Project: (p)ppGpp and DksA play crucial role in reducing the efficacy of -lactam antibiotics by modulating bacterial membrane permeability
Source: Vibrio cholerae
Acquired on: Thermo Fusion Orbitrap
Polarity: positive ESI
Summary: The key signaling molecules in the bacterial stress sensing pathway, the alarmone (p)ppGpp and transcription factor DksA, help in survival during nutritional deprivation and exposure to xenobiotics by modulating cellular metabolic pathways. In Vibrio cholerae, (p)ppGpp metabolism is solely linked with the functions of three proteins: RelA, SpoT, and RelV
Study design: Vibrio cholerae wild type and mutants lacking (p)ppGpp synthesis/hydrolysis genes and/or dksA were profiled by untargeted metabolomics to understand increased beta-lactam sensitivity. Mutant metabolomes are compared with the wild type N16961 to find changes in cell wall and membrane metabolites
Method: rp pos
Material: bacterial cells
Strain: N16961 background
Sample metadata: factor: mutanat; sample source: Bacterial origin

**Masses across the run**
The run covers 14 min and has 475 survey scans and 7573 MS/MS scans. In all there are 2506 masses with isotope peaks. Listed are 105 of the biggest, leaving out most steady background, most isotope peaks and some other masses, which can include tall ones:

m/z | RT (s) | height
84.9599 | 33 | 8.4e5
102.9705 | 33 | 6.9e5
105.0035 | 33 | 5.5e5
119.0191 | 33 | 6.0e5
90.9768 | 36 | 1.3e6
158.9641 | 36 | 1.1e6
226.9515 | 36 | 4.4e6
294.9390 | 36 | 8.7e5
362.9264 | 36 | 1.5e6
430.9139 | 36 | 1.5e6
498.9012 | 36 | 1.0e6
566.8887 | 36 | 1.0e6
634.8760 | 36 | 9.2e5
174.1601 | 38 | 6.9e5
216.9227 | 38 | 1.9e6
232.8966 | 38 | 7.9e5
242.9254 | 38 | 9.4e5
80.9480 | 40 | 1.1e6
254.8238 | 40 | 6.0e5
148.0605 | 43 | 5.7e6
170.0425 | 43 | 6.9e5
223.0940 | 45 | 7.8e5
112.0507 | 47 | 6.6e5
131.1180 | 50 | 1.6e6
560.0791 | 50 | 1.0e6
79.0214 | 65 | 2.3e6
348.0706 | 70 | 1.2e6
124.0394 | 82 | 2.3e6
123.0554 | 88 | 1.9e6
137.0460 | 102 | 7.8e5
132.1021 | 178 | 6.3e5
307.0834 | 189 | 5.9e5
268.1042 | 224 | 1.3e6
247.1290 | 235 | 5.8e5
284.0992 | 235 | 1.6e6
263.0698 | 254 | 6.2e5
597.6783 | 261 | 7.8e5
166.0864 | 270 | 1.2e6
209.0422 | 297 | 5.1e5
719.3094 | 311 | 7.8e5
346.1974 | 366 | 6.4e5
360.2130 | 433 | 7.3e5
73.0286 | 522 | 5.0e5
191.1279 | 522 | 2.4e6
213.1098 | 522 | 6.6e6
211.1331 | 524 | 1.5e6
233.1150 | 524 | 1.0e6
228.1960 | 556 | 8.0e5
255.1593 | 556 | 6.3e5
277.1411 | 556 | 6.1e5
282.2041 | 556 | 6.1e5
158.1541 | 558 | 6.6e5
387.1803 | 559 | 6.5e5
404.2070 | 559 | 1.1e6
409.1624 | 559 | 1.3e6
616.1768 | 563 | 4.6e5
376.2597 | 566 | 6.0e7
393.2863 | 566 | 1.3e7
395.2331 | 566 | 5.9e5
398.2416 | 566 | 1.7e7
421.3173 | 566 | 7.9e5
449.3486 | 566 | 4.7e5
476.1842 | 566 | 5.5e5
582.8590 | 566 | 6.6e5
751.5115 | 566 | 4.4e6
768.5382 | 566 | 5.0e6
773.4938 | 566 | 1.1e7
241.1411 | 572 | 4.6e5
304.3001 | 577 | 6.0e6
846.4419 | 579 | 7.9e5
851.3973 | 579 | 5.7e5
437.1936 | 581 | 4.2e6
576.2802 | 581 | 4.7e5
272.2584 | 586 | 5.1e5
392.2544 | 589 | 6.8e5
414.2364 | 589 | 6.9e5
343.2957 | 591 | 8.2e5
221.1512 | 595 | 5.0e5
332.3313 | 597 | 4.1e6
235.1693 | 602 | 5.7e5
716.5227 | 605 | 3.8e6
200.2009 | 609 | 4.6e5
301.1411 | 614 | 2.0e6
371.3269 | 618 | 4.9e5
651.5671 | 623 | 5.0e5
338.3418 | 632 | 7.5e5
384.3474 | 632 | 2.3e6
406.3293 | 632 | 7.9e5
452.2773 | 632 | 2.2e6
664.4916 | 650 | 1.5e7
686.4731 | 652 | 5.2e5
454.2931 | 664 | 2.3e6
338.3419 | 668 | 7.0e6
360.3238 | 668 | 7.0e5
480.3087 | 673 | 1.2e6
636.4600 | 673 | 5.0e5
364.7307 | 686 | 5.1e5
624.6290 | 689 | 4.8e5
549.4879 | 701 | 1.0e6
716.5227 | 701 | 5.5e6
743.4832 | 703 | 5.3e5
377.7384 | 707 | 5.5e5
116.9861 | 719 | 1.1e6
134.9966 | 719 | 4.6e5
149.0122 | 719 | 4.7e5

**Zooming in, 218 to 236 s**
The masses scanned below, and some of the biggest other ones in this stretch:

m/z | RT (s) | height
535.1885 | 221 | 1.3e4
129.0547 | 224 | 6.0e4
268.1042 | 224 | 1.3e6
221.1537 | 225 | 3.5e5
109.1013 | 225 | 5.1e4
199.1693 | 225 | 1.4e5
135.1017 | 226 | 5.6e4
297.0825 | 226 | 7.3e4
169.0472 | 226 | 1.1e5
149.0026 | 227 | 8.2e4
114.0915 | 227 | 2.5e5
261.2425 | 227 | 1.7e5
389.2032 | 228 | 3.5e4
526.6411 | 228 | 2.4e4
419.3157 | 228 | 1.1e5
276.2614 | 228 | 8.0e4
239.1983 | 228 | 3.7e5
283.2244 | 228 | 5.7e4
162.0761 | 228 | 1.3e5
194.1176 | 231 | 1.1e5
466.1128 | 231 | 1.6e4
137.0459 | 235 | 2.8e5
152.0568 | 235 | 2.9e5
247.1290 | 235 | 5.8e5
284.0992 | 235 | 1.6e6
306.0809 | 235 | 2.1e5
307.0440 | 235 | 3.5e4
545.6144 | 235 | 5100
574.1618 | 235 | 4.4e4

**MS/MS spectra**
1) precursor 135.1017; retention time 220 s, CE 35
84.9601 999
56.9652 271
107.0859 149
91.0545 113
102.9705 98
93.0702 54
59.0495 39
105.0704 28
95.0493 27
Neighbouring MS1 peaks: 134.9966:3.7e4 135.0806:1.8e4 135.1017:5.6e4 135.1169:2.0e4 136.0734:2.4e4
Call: Tentative composition C6H15O3+. Much of the strong signal is not assigned to this ion. The spectrum may be mixed.

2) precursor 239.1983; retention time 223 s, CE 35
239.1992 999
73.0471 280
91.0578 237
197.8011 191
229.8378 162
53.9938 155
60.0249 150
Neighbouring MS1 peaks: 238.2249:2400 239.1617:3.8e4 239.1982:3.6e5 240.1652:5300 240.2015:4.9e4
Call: Reads as siloxane background ion. A better scan would help confirm this. Estimated probability 0.93.

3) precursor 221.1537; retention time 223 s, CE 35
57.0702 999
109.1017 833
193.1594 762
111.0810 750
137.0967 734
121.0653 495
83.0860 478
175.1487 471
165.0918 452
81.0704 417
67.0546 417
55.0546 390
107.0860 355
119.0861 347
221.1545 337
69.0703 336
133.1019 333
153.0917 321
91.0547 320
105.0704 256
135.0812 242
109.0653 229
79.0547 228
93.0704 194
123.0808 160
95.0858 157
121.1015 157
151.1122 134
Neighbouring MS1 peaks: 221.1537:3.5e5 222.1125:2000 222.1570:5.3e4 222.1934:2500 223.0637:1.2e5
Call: Composition C14H21O2+; not identified further. Estimated probability 1.00.
Peaks:
55.0546 C4H7+ loss of C10H14O2
57.0702 C4H9+ loss of C10H12O2
67.0546 C5H7+ loss of C9H14O2
69.0703 C5H9+ loss of C9H12O2
79.0547 C6H7+ loss of C8H14O2
81.0704 C6H9+ loss of C8H12O2
83.0860 C6H11+ loss of C8H10O2
91.0547 C7H7+ loss of C7H14O2
93.0704 C7H9+ loss of C7H12O2
95.0858 C7H11+ loss of C7H10O2
105.0704 C8H9+ loss of C6H12O2
107.0860 C8H11+ loss of C6H10O2
109.0653 C7H9O+ loss of C7H12O
109.1017 C8H13+ loss of C6H8O2
111.0810 C7H11O+ loss of C7H10O
119.0861 C9H11+ loss of C5H10O2
121.0653 C8H9O+ loss of C6H12O
121.1015 C9H13+ loss of C5H8O2
123.0808 C8H11O+ loss of C6H10O
133.1019 C10H13+ loss of C4H8O2
135.0812 C9H11O+ loss of C5H10O
137.0967 C9H13O+ loss of C5H8O
151.1122 C10H15O+ loss of C4H6O
153.0917 C9H13O2+ loss of C5H8
165.0918 C10H13O2+ loss of C4H8
175.1487 C13H19+ loss of CH2O2
193.1594 C13H21O+ loss of CO
221.1545 C14H21O2+ precursor

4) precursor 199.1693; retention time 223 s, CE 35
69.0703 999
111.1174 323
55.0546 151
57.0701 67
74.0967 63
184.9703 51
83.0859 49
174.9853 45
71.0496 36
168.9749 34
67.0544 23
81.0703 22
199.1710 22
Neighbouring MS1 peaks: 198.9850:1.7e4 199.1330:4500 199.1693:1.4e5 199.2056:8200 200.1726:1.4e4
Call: Composition C12H23O2+; not identified further. Estimated probability 1.00.
Peaks:
55.0546 C4H7+ loss of C8H16O2
57.0701 C4H9+ loss of C8H14O2
69.0703 C5H9+ loss of C7H14O2
83.0859 C6H11+ loss of C6H12O2
111.1174 C8H15+ loss of C4H8O2
199.1710 C12H23O2+ precursor

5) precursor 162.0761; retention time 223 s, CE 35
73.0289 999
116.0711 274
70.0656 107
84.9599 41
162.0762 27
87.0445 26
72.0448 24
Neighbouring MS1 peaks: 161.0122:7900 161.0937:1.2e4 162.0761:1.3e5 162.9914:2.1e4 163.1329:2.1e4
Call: Composition C6H12NO4+; not identified further. Estimated probability 0.99.
Peaks:
70.0656 C4H8N+ loss of C2H4O4
73.0289 C3H5O2+ loss of C3H7NO2
116.0711 C5H10NO2+ loss of CH2O2
162.0762 C6H12NO4+ precursor

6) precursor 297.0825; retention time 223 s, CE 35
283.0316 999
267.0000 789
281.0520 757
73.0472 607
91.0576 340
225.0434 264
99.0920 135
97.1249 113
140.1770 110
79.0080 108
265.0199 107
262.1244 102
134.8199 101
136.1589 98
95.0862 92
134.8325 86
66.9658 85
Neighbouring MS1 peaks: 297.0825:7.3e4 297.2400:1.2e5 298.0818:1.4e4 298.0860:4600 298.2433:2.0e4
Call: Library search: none. No confident formula. Fragments with one fitting formula: 99.0920 C5H11N2+, 95.0862 C7H11+. The spectrum may be mixed.

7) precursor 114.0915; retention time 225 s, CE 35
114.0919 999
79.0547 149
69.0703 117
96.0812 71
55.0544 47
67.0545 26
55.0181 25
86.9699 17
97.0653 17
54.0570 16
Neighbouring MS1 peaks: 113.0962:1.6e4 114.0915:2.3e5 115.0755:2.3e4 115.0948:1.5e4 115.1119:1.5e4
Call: Composition C6H12NO+; not identified further. Estimated probability 1.00.
Peaks:
55.0181 C3H3O+ loss of C3H9N
55.0544 C4H7+ loss of C2H5NO
67.0545 C5H7+ loss of CH5NO
69.0703 C5H9+ loss of CH3NO
79.0547 C6H7+ loss of H2O + NH3
96.0812 C6H10N+ loss of H2O
97.0653 C6H9O+ loss of NH3
114.0919 C6H12NO+ precursor

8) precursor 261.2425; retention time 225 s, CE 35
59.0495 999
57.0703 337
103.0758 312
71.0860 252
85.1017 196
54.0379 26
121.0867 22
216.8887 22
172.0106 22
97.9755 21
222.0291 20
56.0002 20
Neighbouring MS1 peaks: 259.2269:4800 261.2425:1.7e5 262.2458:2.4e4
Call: C15H33O3+; most likely C15H32O3 as [M+H]+. No structure assigned. Estimated probability 0.97.
Peaks:
57.0703 C4H9+
59.0495 C3H7O+
71.0860 C5H11+ loss of C10H22O3
85.1017 C6H13+ loss of C9H20O3
103.0758 C5H11O2+ loss of C10H22O
Ranked candidates for C15H32O3 [M+H]+:
1-[2-(2-methoxyethoxy)ethoxy]decane, CCCCCCCCCCOCCOCCOC, p=0.45
none of these, p=0.55

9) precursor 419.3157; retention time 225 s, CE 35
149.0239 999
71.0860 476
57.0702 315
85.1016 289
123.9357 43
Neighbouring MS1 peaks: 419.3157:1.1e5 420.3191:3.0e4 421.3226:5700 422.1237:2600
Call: Best formula C26H42O4 as [M+H]+; not identified further.
Peaks:
57.0702 C4H9+
71.0860 C5H11+
85.1016 C6H13+
149.0239 C8H5O3+

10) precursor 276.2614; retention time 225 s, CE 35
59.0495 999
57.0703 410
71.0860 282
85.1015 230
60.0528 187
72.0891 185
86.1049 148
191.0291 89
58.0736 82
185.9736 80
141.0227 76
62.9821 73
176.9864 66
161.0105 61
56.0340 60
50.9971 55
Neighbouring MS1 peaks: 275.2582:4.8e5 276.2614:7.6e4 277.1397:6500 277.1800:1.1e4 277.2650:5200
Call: C16H35O3+; most likely C16H34O3 as [M+H]+. No structure assigned. The selected precursor is its M+1 isotope peak. Estimated probability 0.92.

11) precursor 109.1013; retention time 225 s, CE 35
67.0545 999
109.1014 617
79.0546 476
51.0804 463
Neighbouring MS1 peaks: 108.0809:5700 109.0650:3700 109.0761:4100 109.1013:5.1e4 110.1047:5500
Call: Composition C8H13+; not identified further. Estimated probability 0.94.
Peaks:
67.0545 C5H7+ loss of C3H6
79.0546 C6H7+ loss of C2H6
109.1014 C8H13+ precursor

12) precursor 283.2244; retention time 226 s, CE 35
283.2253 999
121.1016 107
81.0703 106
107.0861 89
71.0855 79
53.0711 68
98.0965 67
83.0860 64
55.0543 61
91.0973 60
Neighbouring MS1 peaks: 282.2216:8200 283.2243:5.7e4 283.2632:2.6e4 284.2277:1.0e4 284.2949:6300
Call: C15H32NaO3+; most likely C15H32O3 as [M+Na]+. No structure assigned. Estimated probability 0.90. Likely class: Organooxygen compounds. Another ion of the same compound would help confirm this.
Peaks:
55.0543 C4H7+
71.0855 C5H11+
81.0703 C6H9+
83.0860 C6H11+
107.0861 C8H11+
121.1016 C9H13+
283.2253 C15H32NaO3+ precursor

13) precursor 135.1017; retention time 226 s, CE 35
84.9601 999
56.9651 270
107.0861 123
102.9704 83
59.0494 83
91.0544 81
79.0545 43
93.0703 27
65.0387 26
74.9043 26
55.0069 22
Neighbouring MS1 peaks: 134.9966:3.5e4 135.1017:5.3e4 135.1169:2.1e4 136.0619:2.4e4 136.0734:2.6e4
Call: Tentative composition C6H15O3+. Much of the strong signal is not assigned to this ion. The spectrum may be mixed.

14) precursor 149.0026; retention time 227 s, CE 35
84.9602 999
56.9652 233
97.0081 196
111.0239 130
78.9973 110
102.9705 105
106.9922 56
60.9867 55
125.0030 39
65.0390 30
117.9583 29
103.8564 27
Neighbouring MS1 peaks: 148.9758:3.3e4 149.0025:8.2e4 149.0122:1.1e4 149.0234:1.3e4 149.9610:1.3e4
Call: Probably not a sample metabolite as such: calcium adduct ion, CaC5H5N2O+. Estimated probability 0.70.

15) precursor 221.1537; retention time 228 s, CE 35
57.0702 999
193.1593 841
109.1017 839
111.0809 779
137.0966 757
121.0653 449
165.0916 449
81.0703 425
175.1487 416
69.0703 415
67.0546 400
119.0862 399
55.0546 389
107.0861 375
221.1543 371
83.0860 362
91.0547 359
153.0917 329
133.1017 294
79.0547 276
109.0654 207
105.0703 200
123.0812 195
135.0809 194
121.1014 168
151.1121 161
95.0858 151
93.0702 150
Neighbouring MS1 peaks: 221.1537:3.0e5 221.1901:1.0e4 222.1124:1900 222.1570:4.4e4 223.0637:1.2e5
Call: Composition C14H21O2+; not identified further. Estimated probability 1.00.
Peaks:
55.0546 C4H7+ loss of C10H14O2
57.0702 C4H9+ loss of C10H12O2
67.0546 C5H7+ loss of C9H14O2
69.0703 C5H9+ loss of C9H12O2
79.0547 C6H7+ loss of C8H14O2
81.0703 C6H9+ loss of C8H12O2
83.0860 C6H11+ loss of C8H10O2
91.0547 C7H7+ loss of C7H14O2
93.0702 C7H9+ loss of C7H12O2
95.0858 C7H11+ loss of C7H10O2
105.0703 C8H9+ loss of C6H12O2
107.0861 C8H11+ loss of C6H10O2
109.0654 C7H9O+ loss of C7H12O
109.1017 C8H13+ loss of C6H8O2
111.0809 C7H11O+ loss of C7H10O
119.0862 C9H11+ loss of C5H10O2
121.0653 C8H9O+ loss of C6H12O
121.1014 C9H13+ loss of C5H8O2
123.0812 C8H11O+ loss of C6H10O
133.1017 C10H13+ loss of C4H8O2
135.0809 C9H11O+ loss of C5H10O
137.0966 C9H13O+ loss of C5H8O
151.1121 C10H15O+ loss of C4H6O
153.0917 C9H13O2+ loss of C5H8
165.0916 C10H13O2+ loss of C4H8
175.1487 C13H19+ loss of CH2O2
193.1593 C13H21O+ loss of CO
221.1543 C14H21O2+ precursor

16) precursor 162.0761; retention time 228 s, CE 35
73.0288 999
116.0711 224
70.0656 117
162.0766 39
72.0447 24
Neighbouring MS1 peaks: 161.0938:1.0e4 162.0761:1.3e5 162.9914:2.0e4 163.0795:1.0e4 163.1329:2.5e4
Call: Composition C6H12NO4+; not identified further. Estimated probability 0.99.
Peaks:
70.0656 C4H8N+ loss of C2H4O4
73.0288 C3H5O2+ loss of C3H7NO2
116.0711 C5H10NO2+ loss of CH2O2
162.0766 C6H12NO4+ precursor

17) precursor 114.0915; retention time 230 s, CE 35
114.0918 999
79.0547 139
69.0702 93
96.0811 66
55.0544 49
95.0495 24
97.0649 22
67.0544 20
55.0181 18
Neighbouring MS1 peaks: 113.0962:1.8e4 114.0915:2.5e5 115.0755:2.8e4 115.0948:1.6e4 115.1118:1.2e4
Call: Composition C6H12NO+; not identified further. Estimated probability 1.00.
Peaks:
55.0181 C3H3O+ loss of C3H9N
55.0544 C4H7+ loss of C2H5NO
67.0544 C5H7+ loss of CH5NO
69.0702 C5H9+ loss of CH3NO
79.0547 C6H7+ loss of H2O + NH3
96.0811 C6H10N+ loss of H2O
97.0649 C6H9O+ loss of NH3
114.0918 C6H12NO+ precursor

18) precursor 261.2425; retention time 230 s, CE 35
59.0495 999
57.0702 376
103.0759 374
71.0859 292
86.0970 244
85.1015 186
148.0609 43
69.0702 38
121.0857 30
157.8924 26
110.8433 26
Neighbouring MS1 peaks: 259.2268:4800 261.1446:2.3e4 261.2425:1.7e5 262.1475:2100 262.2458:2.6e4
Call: Best formula C15H32O3 as [M+H]+; not identified further.
Peaks:
57.0702 C4H9+
59.0495 C3H7O+
71.0859 C5H11+ loss of C10H22O3
85.1015 C6H13+ loss of C9H20O3
103.0759 C5H11O2+ loss of C10H22O

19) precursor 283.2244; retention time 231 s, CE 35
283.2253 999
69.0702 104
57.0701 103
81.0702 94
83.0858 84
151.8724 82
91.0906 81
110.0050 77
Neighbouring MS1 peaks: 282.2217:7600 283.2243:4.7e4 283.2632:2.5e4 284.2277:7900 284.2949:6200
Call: C15H32NaO3+; most likely C15H32O3 as [M+Na]+. No structure assigned. Another ion of the same compound would help confirm this. Estimated probability 0.90.
Peaks:
57.0701 C4H9+
69.0702 C5H9+
81.0702 C6H9+
83.0858 C6H11+
283.2253 C15H32NaO3+ precursor

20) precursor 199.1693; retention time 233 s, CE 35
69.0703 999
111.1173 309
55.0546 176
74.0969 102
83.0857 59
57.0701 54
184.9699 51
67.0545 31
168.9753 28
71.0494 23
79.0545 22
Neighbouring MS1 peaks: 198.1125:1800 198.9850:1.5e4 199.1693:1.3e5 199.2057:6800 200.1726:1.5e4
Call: Composition C12H23O2+; not identified further. Estimated probability 1.00.
Peaks:
55.0546 C4H7+ loss of C8H16O2
57.0701 C4H9+ loss of C8H14O2
69.0703 C5H9+ loss of C7H14O2
83.0857 C6H11+ loss of C6H12O2
111.1173 C8H15+ loss of C4H8O2

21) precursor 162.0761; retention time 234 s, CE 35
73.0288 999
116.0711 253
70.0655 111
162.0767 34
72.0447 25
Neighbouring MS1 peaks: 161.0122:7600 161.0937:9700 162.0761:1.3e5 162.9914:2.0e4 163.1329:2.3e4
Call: Composition C6H12NO4+; not identified further. Estimated probability 0.99.
Peaks:
70.0655 C4H8N+ loss of C2H4O4
73.0288 C3H5O2+ loss of C3H7NO2
116.0711 C5H10NO2+ loss of CH2O2
162.0767 C6H12NO4+ precursor

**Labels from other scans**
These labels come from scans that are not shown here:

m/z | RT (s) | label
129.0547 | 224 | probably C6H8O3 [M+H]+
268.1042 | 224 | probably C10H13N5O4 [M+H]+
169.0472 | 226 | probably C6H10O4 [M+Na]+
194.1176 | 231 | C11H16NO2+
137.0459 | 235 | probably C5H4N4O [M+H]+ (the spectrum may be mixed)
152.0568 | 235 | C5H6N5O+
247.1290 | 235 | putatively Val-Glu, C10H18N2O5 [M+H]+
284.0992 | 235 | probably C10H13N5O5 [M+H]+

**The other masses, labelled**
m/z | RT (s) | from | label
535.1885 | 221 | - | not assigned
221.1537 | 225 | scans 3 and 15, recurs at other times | C14H21O2+ (perhaps background, or a peak's tail)
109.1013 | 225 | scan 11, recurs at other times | C8H13+ (perhaps background, or a peak's tail)
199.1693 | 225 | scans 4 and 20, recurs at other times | C12H23O2+ (perhaps background, or a peak's tail)
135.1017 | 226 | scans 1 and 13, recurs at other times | tentatively C6H15O3+ (the spectrum may be mixed) (perhaps background, or a peak's tail)
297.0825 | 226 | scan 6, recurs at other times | not assigned (perhaps background, or a peak's tail)
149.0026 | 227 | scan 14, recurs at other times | probably a calcium adduct ion (perhaps background, or a peak's tail)
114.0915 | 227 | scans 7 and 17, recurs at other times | C6H12NO+ (perhaps background, or a peak's tail)
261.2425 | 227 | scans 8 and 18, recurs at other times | probably C15H32O3 [M+H]+ (perhaps background, or a peak's tail)
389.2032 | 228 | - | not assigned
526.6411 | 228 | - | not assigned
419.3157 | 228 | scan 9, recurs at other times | probably C26H42O4 [M+H]+ (perhaps background, or a peak's tail)
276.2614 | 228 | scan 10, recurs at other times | perhaps an isotope peak of C16H35O3+ (perhaps background, or a peak's tail)
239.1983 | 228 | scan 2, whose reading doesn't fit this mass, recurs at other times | not assigned (perhaps background, or a peak's tail)
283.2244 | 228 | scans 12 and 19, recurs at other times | probably C15H32O3 [M+Na]+ (perhaps background, or a peak's tail)
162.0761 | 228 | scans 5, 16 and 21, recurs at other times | C6H12NO4+ (perhaps background, or a peak's tail)
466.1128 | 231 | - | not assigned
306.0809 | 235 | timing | probably [M+Na]+ of the molecule that gives 284.0992 (C10H13N5O5)
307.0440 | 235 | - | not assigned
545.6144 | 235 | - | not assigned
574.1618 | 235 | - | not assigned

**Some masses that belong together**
- At 235 s, 2 masses probably come from one molecule, C10H13N5O5: 284.0992 [M+H]+ and 306.0809 [M+Na]+.